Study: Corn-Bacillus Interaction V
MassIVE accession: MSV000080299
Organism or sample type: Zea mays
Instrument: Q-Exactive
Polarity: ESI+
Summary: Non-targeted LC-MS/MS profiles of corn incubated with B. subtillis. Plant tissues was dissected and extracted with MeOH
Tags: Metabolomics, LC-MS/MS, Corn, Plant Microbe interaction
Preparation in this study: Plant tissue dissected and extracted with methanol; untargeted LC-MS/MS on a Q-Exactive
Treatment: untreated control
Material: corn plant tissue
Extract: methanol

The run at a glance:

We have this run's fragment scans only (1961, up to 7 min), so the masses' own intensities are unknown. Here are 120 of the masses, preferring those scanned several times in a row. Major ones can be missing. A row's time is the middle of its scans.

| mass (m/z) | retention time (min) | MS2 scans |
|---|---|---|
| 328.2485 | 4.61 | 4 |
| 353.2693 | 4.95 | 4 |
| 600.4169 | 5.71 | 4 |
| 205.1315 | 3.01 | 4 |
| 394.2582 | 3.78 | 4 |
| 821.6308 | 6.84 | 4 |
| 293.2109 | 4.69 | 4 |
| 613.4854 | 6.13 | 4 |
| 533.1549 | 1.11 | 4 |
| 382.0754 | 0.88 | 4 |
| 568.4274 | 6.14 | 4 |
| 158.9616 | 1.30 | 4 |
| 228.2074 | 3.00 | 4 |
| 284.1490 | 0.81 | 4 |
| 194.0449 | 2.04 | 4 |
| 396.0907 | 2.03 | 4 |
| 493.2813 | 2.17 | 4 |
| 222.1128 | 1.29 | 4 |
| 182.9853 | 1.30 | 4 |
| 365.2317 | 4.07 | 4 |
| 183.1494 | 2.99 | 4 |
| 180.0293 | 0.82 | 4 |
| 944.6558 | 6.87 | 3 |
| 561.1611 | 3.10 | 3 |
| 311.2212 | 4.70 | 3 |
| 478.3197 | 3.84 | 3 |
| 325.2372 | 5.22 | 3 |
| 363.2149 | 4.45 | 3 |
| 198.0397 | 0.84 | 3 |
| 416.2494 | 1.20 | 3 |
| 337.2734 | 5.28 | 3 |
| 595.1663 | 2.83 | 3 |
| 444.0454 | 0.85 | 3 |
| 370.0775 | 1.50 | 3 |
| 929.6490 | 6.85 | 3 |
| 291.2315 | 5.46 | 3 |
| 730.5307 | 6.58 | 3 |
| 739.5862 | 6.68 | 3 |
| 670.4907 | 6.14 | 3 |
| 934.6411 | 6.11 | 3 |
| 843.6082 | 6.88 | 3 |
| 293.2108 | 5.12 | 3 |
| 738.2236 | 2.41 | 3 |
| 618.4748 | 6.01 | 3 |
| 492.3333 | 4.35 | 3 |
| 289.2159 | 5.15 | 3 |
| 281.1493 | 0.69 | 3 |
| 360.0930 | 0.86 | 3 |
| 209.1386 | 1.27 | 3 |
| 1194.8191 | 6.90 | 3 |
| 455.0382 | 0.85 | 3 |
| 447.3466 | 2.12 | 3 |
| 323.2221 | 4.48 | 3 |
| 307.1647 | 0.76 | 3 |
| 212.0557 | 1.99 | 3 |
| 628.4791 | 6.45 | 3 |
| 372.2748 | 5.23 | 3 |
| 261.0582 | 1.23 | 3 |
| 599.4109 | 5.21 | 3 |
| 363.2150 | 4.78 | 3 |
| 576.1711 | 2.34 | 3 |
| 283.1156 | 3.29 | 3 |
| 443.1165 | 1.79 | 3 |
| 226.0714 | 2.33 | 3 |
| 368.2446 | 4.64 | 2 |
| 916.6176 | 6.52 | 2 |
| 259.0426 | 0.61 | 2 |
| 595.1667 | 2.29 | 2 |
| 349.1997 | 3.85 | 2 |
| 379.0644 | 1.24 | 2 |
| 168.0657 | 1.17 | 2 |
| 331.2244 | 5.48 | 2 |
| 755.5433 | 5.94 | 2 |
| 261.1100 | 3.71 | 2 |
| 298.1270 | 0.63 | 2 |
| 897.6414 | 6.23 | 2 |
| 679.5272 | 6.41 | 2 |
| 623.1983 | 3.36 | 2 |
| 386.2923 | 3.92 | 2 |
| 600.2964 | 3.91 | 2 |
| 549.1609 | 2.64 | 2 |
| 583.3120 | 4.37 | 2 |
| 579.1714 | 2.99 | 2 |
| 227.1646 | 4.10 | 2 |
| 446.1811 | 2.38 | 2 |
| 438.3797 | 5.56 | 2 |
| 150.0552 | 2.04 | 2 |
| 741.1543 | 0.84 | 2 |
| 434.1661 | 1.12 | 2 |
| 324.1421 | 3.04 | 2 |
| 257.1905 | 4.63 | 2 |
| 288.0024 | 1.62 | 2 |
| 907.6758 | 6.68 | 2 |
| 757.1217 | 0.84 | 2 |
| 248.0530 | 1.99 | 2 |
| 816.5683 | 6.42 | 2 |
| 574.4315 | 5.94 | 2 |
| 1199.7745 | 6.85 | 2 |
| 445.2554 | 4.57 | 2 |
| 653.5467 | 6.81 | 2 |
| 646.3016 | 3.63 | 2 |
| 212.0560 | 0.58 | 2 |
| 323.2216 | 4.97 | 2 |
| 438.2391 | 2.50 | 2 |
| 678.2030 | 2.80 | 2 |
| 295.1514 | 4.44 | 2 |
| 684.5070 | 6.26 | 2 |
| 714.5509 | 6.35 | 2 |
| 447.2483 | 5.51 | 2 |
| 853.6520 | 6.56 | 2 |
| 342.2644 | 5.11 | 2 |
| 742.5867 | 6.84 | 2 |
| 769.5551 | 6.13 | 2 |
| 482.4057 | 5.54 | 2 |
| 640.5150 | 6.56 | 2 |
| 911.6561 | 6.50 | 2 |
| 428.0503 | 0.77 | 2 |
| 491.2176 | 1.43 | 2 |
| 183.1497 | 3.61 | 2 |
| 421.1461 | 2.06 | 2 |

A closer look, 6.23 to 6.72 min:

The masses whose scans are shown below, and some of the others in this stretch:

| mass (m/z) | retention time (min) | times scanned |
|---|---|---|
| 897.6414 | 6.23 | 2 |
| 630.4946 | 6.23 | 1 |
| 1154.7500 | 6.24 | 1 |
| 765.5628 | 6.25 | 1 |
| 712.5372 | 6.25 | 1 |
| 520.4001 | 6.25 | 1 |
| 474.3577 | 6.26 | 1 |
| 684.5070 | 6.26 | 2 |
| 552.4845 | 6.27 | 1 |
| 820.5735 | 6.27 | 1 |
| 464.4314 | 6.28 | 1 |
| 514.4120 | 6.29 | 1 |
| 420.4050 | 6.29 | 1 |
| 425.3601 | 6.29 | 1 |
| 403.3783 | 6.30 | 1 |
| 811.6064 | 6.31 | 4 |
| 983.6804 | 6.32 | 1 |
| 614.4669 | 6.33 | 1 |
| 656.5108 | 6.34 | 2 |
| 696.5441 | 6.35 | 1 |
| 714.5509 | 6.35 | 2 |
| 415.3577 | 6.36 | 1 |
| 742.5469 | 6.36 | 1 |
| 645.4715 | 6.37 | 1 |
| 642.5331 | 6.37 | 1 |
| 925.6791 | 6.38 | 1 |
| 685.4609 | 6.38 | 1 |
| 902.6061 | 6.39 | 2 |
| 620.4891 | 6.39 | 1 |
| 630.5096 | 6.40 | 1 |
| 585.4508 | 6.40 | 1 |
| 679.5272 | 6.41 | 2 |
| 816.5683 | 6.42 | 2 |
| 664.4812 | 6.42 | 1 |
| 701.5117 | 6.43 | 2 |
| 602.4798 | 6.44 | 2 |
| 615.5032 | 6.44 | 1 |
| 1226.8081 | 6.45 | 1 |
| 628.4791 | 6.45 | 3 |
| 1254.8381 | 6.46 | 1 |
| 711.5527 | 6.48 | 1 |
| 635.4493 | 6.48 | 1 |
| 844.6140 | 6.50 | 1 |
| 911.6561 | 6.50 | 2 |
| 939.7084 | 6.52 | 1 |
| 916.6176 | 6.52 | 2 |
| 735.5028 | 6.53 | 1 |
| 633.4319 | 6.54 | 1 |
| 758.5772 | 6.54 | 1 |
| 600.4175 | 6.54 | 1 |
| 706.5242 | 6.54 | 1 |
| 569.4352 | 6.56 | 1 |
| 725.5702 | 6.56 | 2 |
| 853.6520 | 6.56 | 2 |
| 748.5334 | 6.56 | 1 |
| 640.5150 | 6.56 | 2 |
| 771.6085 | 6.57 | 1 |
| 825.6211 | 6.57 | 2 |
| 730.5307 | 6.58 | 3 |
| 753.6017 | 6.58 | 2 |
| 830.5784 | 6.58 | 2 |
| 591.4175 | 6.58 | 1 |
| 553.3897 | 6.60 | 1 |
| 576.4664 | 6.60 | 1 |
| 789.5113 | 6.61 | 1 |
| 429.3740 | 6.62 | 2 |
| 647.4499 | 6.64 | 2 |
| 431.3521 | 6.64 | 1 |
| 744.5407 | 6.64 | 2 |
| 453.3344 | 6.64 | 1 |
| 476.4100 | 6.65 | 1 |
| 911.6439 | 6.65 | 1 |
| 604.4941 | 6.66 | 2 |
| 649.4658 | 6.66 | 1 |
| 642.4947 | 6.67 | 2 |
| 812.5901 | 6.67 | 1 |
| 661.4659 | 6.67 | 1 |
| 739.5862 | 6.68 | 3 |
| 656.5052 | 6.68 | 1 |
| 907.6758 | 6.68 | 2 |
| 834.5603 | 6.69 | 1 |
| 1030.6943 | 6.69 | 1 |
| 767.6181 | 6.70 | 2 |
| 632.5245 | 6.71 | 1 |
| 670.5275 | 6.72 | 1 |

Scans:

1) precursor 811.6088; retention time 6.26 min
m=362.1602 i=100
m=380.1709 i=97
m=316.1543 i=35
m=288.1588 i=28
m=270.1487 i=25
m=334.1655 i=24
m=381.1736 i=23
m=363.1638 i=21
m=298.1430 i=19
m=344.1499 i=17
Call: Unassigned.

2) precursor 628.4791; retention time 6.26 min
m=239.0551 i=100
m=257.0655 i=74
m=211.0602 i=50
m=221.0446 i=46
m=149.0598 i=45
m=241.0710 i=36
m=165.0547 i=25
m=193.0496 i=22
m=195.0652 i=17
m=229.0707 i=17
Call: Best ion formula, uncertain: C35H66NO8+. This scan alone may not settle the call.
Peak assignments: 257.0655 C11H13O7+ | 241.0710 C11H13O6+ | 239.0551 C11H11O6+ | 229.0707 C10H13O6+ | 221.0446 C11H9O5+ | 211.0602 C10H11O5+ | 195.0652 C10H11O4+ | 193.0496 C10H9O4+ | 165.0547 C9H9O3+ | 149.0598 C9H9O2+

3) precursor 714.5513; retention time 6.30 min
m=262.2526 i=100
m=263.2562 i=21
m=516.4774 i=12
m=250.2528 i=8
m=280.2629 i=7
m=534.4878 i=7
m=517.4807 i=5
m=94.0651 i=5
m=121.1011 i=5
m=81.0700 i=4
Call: Tentatively the lipid HexCer 34:2;O3 (C40H75NO9, [M+H]+).
Peak assignments: 534.4878 C34H64NO3+ | 516.4774 C34H62NO2+ | 280.2629 C18H34NO+ | 262.2526 C18H32N+ | 250.2528 C17H32N+ | 121.1011 C9H13+ | 94.0651 C6H8N+ | 81.0700 C6H9+

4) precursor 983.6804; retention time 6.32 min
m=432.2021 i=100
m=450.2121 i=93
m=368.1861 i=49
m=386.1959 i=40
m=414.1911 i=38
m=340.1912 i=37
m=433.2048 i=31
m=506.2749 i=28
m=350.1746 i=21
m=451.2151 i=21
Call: Unassigned.

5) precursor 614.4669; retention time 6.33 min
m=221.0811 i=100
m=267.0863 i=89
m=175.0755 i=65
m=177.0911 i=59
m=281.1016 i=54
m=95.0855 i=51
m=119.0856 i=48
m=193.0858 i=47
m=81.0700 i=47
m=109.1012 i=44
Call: Low-mass fragments fit 119.0856 C9H11+, 109.1012 C8H13+, 95.0855 C7H11+, 81.0700 C6H9+.

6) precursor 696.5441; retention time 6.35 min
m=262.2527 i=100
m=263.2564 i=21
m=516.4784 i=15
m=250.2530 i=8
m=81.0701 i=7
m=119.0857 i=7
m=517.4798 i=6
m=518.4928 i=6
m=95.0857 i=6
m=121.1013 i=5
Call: Comes out with scan 3, and together they fit one molecule, C40H75NO9, as [M+H]+ there and [M+H-H2O]+ here. The ion is then C40H74NO8+.
Peak assignments: 518.4928 C34H64NO2+ | 516.4784 C34H62NO2+ | 262.2527 C18H32N+ | 250.2530 C17H32N+ | 121.1013 C9H13+ | 119.0857 C9H11+ | 95.0857 C7H11+ | 81.0701 C6H9+

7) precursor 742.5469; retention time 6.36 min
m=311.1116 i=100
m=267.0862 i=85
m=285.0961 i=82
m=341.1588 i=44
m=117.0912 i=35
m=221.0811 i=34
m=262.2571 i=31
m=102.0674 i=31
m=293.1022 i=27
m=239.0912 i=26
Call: Unassigned.

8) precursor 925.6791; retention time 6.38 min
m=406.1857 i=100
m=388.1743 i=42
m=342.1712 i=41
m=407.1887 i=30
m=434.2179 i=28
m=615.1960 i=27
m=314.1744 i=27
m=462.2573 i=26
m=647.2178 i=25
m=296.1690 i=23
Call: Not annotated.

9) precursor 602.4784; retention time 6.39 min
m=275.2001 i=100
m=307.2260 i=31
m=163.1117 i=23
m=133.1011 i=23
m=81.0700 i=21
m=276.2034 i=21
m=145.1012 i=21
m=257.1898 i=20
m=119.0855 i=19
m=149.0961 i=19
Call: Best ion formula, uncertain: C37H64NO5+.
Peak assignments: 307.2260 C19H31O3+ | 275.2001 C18H27O2+ | 257.1898 C18H25O+ | 163.1117 C11H15O+ | 149.0961 C10H13O+ | 145.1012 C11H13+ | 133.1011 C10H13+ | 119.0855 C9H11+ | 81.0700 C6H9+

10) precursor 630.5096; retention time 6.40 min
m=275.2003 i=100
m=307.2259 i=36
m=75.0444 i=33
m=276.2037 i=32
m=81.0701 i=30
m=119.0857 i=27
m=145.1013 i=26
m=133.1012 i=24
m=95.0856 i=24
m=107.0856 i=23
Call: Ion C39H68NO5+, likely [M+NH4]+ of C39H64O5; structure open.
Peak assignments: 307.2259 C19H31O3+ | 275.2003 C18H27O2+ | 145.1013 C11H13+ | 133.1012 C10H13+ | 119.0857 C9H11+ | 107.0856 C8H11+ | 95.0856 C7H11+ | 81.0701 C6H9+ | 75.0444 C3H7O2+

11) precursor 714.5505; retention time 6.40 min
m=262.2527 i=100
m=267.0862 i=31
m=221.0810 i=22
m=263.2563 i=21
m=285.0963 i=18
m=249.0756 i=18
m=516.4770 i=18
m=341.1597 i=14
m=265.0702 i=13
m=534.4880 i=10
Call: Tentatively the lipid HexCer 34:2;O3 (C40H75NO9, [M+H]+). This scan alone may not settle the call.
Peak assignments: 534.4880 C34H64NO3+ | 516.4770 C34H62NO2+ | 341.1597 C17H25O7+ | 285.0963 C13H17O7+ | 267.0862 C13H15O6+ | 265.0702 C13H13O6+ | 262.2527 C18H32N+ | 249.0756 C13H13O5+ | 221.0810 C12H13O4+

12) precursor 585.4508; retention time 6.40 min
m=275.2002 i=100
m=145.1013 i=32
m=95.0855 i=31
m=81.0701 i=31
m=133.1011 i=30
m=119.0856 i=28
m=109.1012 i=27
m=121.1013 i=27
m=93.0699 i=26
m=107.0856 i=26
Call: Best ion formula, uncertain: C37H61O5+.
Peak assignments: 275.2002 C18H27O2+ | 145.1013 C11H13+ | 133.1011 C10H13+ | 121.1013 C9H13+ | 119.0856 C9H11+ | 109.1012 C8H13+ | 107.0856 C8H11+ | 95.0855 C7H11+ | 93.0699 C7H9+ | 81.0701 C6H9+

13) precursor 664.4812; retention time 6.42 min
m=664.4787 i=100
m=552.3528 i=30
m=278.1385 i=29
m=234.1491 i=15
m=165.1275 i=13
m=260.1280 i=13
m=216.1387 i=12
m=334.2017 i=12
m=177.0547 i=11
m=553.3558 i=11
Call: Candidate ion formulas, none certain: C38H66NO8+, score 0.33.

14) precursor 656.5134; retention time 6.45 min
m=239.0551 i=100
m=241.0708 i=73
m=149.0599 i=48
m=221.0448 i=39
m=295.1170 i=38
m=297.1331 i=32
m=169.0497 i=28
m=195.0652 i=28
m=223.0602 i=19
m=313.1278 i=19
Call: Best ion formula, uncertain: C37H70NO8+.
Peak assignments: 313.1278 C15H21O7+ | 297.1331 C15H21O6+ | 295.1170 C15H19O6+ | 241.0708 C11H13O6+ | 239.0551 C11H11O6+ | 223.0602 C11H11O5+ | 221.0448 C11H9O5+ | 195.0652 C10H11O4+ | 169.0497 C8H9O4+ | 149.0599 C9H9O2+

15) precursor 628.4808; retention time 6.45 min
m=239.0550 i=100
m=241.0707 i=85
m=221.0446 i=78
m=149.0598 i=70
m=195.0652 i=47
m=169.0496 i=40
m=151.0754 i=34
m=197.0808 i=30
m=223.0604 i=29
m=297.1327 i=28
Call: Ion C35H66NO8+, likely [M+NH4]+ of C35H62O8; structure open.
Peak assignments: 297.1327 C15H21O6+ | 241.0707 C11H13O6+ | 239.0550 C11H11O6+ | 223.0604 C11H11O5+ | 221.0446 C11H9O5+ | 197.0808 C10H13O4+ | 195.0652 C10H11O4+ | 169.0496 C8H9O4+ | 151.0754 C9H11O2+ | 149.0598 C9H9O2+

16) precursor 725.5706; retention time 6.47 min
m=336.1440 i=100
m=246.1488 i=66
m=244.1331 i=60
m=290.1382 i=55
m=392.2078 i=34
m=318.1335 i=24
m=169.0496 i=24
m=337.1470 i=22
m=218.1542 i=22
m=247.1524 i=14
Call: Candidate ion formulas, none certain: C41H77N2O8+, score 0.11.

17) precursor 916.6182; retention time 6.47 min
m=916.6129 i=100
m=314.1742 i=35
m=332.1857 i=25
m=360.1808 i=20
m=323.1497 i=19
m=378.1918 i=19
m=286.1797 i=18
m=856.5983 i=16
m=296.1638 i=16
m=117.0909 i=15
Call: Neutral losses: C2H4O2 to 856.5983.

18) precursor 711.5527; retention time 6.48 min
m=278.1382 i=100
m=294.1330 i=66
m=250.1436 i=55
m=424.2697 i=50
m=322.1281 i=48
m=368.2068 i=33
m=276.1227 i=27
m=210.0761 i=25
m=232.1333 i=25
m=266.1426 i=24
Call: Candidate ion formulas, none certain: C40H75N2O8+, score 0.19.

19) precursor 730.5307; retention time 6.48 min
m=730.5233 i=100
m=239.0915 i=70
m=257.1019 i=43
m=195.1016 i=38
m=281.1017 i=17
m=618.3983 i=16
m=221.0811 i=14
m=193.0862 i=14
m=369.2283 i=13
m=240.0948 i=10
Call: Candidate ion formulas, none certain: C40H76NO8S+, score 0.10.

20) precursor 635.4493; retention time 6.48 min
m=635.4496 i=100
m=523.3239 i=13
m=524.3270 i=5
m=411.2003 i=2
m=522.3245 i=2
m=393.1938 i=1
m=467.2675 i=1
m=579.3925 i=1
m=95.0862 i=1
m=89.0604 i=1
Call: Ion C35H64NaO8+, likely [M+Na]+ of C35H64O8; structure open. Class: Fatty Acyls.
Peak assignments: 635.4496 C35H64NaO8+ precursor | 523.3239 C27H48NaO8+ | 411.2003 C19H32NaO8+ | 95.0862 C7H11+

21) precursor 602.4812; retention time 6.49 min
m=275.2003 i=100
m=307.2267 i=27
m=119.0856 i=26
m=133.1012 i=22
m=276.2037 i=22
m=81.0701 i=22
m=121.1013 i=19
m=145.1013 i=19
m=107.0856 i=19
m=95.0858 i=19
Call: Best ion formula, uncertain: C37H64NO5+.
Peak assignments: 307.2267 C19H31O3+ | 275.2003 C18H27O2+ | 145.1013 C11H13+ | 133.1012 C10H13+ | 121.1013 C9H13+ | 119.0856 C9H11+ | 107.0856 C8H11+ | 95.0858 C7H11+ | 81.0701 C6H9+

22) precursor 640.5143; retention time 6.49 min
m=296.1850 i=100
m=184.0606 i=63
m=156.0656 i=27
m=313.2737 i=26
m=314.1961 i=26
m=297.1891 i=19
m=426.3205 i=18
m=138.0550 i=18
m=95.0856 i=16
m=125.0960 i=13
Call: Ion C37H70NO7+, likely [M+H]+ of C37H69NO7; structure open.
Peak assignments: 426.3205 C24H44NO5+ | 314.1961 C16H28NO5+ | 313.2737 C19H37O3+ | 296.1850 C16H26NO4+ | 184.0606 C8H10NO4+ | 156.0656 C7H10NO3+ | 138.0550 C7H8NO2+ | 125.0960 C8H13O+ | 95.0856 C7H11+

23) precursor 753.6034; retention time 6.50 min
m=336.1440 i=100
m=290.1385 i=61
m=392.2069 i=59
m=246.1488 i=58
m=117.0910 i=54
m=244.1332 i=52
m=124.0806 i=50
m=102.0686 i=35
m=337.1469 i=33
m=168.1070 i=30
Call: Unassigned.

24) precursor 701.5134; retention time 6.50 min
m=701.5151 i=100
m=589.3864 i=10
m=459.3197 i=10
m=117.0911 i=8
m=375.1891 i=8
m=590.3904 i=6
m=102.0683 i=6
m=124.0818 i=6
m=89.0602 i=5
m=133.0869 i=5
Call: Low-mass fragments fit 133.0869 C6H13O3+, 89.0602 C4H9O2+. Possible markers: 133.0869 (polyethylene glycol unit), 89.0602 (polyethylene glycol unit).

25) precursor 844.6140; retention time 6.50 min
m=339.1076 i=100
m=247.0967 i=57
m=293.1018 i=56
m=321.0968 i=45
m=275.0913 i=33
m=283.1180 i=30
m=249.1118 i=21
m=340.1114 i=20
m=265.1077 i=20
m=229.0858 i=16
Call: Unassigned.

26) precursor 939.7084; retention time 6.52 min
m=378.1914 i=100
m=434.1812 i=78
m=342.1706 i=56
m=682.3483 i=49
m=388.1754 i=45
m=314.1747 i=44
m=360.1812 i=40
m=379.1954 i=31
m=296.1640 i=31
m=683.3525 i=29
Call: Unknown.

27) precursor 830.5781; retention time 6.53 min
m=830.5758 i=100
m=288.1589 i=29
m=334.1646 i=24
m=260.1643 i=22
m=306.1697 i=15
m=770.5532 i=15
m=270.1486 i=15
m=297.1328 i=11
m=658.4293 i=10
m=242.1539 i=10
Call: Unknown.

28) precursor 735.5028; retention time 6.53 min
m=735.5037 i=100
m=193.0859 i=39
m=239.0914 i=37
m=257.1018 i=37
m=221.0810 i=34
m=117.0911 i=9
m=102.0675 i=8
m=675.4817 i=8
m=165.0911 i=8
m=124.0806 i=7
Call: Neutral losses: C2H4O2 to 675.4817.

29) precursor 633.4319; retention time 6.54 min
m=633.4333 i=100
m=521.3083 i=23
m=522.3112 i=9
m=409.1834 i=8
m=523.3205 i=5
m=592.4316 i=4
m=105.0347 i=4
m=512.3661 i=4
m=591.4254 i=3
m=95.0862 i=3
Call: Comes out with scan 15, and the two masses fit one molecule, C35H62O8, as [M+NH4]+ there and [M+Na]+ here. That would make the ion C35H62NaO8+.
Structure candidates for C35H62O8 [M+Na]+, most likely first: 0.07 CCCCCCCCCCC(O)C1CCC(C(O)CCC(O)C2CCC(CCCCCC(O)CC3=CC(C)OC3=O)O2)O1 | 0.03 CC=C(C)C(=O)OC(CC(=O)OCCCCCCCC)(CC(=O)OCCCCCCCC)C(=O)OCCCCCCCC (in silico) | 0.90 something else
Peak assignments: 633.4333 C35H62NaO8+ precursor | 521.3083 C27H46NaO8+ | 409.1834 C19H30NaO8+ | 95.0862 C7H11+

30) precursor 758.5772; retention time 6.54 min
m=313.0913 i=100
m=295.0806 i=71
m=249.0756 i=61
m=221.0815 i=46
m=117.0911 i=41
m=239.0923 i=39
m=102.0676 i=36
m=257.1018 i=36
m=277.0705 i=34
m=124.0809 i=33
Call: Unassigned.

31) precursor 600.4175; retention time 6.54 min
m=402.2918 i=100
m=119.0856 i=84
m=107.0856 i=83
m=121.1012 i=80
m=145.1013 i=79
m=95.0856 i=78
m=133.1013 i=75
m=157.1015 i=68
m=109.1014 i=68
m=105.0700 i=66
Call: Candidate ion formulas, none certain: C36H59NO4P+, score 0.17. Low-mass fragments fit 157.1015 C12H13+, 145.1013 C11H13+, 133.1013 C10H13+, 121.1012 C9H13+, 119.0856 C9H11+, 109.1014 C8H13+, 107.0856 C8H11+, 105.0700 C8H9+, 95.0856 C7H11+.

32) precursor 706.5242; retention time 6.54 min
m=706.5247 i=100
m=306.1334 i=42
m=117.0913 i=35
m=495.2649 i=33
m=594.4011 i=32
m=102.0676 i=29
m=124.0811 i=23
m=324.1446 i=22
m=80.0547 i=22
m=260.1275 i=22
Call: Unknown.

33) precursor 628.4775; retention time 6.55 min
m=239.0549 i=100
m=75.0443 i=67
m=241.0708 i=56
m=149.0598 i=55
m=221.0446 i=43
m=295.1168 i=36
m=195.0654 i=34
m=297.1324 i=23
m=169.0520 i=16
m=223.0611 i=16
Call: Best ion formula, uncertain: C35H66NO8+. This scan alone may not settle the call.
Peak assignments: 297.1324 C15H21O6+ | 295.1168 C15H19O6+ | 241.0708 C11H13O6+ | 239.0549 C11H11O6+ | 223.0611 C11H11O5+ | 221.0446 C11H9O5+ | 195.0654 C10H11O4+ | 169.0520 C11H7NO+• | 149.0598 C9H9O2+ | 75.0443 C3H7O2+

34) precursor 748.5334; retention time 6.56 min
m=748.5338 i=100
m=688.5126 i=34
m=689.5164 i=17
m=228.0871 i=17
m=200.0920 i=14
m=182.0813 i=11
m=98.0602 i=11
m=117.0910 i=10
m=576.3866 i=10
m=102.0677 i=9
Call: Candidate ion formulas, none certain: C41H75NNaO9+, score 0.12. Neutral losses: C2H4O2 to 688.5126.

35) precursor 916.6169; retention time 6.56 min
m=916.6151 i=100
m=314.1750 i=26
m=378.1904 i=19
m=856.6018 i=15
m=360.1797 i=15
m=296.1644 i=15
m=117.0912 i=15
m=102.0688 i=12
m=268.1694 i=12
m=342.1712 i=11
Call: Unknown.

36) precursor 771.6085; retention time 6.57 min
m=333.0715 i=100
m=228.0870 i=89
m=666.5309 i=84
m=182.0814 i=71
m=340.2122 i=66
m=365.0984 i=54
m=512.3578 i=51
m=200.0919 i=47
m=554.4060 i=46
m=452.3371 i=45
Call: Unknown.

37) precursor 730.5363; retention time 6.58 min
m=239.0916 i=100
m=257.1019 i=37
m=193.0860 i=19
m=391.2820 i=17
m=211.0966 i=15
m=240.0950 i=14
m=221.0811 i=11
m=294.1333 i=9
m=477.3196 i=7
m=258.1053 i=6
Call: Best ion formula, uncertain: C40H77NO8P+. Class: Glycerophospholipids. This scan alone may not settle the call.
Peak assignments: 391.2820 C24H39O4+ | 294.1333 C15H20NO5+ | 239.0916 C12H15O5+ | 221.0811 C12H13O4+ | 211.0966 C11H15O4+ | 193.0860 C11H13O3+

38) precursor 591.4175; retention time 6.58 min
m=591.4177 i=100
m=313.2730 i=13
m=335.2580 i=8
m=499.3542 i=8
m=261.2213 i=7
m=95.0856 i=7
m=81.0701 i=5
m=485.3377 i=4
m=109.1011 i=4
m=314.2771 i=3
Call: The ion is C40H56NaO2+. Another ion of the same compound would help confirm this.

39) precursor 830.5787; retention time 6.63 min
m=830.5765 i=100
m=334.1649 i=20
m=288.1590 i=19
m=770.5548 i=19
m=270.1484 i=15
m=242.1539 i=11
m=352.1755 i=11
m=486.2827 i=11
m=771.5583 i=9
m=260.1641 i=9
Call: Neutral losses: C2H4O2 to 770.5548.

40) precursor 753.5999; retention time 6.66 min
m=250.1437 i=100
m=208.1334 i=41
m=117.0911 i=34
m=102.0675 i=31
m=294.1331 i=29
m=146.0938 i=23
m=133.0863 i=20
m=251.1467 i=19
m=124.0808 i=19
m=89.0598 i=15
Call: Low-mass fragments fit 89.0598 C4H9O2+.

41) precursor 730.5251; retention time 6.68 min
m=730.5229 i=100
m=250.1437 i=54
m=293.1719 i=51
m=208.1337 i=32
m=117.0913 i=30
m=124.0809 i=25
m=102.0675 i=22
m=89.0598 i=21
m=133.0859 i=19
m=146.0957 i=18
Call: Low-mass fragments fit 146.0957 C10H12N+, 89.0598 C4H9O2+. Possible markers: 89.0598 (polyethylene glycol unit).

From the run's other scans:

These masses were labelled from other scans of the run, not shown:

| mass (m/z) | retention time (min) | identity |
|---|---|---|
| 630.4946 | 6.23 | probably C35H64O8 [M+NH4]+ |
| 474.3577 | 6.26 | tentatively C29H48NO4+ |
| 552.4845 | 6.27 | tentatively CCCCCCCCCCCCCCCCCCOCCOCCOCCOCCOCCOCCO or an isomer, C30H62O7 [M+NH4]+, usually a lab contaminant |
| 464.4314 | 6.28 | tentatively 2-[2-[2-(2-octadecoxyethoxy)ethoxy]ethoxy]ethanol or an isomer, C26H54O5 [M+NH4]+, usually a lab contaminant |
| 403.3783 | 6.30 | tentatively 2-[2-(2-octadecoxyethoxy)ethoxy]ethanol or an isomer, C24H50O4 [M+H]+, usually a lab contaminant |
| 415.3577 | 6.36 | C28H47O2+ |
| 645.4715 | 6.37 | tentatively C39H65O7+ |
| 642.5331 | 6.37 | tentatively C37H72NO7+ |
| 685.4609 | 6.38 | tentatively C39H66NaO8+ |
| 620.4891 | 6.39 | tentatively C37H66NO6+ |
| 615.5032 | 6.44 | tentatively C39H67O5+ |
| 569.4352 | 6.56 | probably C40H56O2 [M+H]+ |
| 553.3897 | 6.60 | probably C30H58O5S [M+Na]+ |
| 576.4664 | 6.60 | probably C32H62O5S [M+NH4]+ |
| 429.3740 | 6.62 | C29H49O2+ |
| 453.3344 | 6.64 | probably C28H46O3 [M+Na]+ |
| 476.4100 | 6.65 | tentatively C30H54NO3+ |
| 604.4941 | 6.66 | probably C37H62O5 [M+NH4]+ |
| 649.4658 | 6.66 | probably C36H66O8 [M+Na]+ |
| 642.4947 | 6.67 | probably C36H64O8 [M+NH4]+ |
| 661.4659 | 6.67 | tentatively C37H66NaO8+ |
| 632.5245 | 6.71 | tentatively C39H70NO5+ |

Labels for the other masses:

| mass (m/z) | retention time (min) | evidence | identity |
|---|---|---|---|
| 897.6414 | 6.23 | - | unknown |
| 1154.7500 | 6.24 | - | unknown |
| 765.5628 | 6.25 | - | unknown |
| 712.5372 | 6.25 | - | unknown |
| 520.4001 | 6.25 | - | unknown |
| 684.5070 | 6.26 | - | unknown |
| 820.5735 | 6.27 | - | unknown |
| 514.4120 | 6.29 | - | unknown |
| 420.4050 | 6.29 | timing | probably [M+NH4]+ of the molecule that gives 403.3783 (tentatively 2-[2-(2-octadecoxyethoxy)ethoxy]ethanol or an isomer), usually a lab contaminant |
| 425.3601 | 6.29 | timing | probably [M+Na]+ of the molecule that gives 403.3783 (tentatively 2-[2-(2-octadecoxyethoxy)ethoxy]ethanol or an isomer), usually a lab contaminant |
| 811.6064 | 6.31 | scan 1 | unknown |
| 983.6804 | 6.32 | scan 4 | unknown |
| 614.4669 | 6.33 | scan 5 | unknown |
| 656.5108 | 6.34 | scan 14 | tentatively C37H70NO8+ |
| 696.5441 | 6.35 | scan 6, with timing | probably [M+H-H2O]+ of the molecule that gives 714.5509 (tentatively HexCer 34:2;O3) |
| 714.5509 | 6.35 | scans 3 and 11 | tentatively HexCer 34:2;O3, C40H75NO9 [M+H]+ |
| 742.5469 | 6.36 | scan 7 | unknown |
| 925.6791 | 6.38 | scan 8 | unknown |
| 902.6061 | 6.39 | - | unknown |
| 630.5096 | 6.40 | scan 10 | probably C39H64O5 [M+NH4]+ |
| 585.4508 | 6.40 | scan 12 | tentatively C37H61O5+ |
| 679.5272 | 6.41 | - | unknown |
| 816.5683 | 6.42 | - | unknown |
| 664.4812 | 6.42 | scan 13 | unknown |
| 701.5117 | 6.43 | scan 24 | unknown |
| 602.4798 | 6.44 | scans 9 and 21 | tentatively C37H64NO5+ |
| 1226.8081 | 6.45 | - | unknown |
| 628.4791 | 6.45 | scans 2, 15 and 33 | probably C35H62O8 [M+NH4]+ |
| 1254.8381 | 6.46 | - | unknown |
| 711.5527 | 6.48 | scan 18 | unknown |
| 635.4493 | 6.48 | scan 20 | probably C35H64O8 [M+Na]+ |
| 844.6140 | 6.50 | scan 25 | unknown |
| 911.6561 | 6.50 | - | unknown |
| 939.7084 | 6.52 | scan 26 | unknown |
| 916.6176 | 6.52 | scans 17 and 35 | unknown |
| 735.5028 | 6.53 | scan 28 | unknown |
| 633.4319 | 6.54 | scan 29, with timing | probably [M+Na]+ of the molecule that gives 628.4791 (C35H62O8) |
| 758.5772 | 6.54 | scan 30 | unknown |
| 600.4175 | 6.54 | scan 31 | unknown |
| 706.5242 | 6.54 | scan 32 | unknown |
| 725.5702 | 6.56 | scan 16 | unknown |
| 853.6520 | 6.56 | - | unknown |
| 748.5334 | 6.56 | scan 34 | unknown |
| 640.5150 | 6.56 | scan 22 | probably C37H69NO7 [M+H]+ |
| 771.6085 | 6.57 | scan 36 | unknown |
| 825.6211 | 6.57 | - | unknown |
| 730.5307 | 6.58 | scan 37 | tentatively C40H77NO8P+ |
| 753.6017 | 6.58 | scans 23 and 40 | unknown |
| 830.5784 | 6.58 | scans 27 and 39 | unknown |
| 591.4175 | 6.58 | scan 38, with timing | probably [M+Na]+ of the molecule that gives 569.4352 (C40H56O2) |
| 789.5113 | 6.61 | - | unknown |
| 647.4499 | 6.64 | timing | probably [M+Na]+ of the molecule that gives 642.4947 (C36H64O8) |
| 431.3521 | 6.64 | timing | probably [M+H]+ of the molecule that gives 453.3344 (C28H46O3) |
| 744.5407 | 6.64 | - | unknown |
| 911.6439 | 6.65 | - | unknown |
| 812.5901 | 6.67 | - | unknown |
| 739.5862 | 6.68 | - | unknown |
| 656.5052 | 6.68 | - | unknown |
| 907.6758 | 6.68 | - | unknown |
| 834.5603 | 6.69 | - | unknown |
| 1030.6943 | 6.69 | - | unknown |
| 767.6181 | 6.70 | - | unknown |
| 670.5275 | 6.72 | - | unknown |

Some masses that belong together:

- At 6.30 min, 3 masses probably come from one molecule, tentatively 2-[2-(2-octadecoxyethoxy)ethoxy]ethanol or an isomer (C24H50O4), usually a lab contaminant: 403.3783 [M+H]+, 425.3601 [M+Na]+ and 420.4050 [M+NH4]+.
- At 6.35 min, 2 masses probably come from one molecule, tentatively HexCer 34:2;O3 (C40H75NO9): 714.5509 [M+H]+ and 696.5441 [M+H-H2O]+.
- At 6.45 min, 2 masses probably come from one molecule, C35H62O8: 628.4791 [M+NH4]+ and 633.4319 [M+Na]+.
- At 6.56 min, 2 masses probably come from one molecule, C40H56O2: 569.4352 [M+H]+ and 591.4175 [M+Na]+.
- At 6.64 min, 2 masses probably come from one molecule, C28H46O3: 453.3344 [M+Na]+ and 431.3521 [M+H]+.
- At 6.67 min, 2 masses probably come from one molecule, C36H64O8: 642.4947 [M+NH4]+ and 647.4499 [M+Na]+.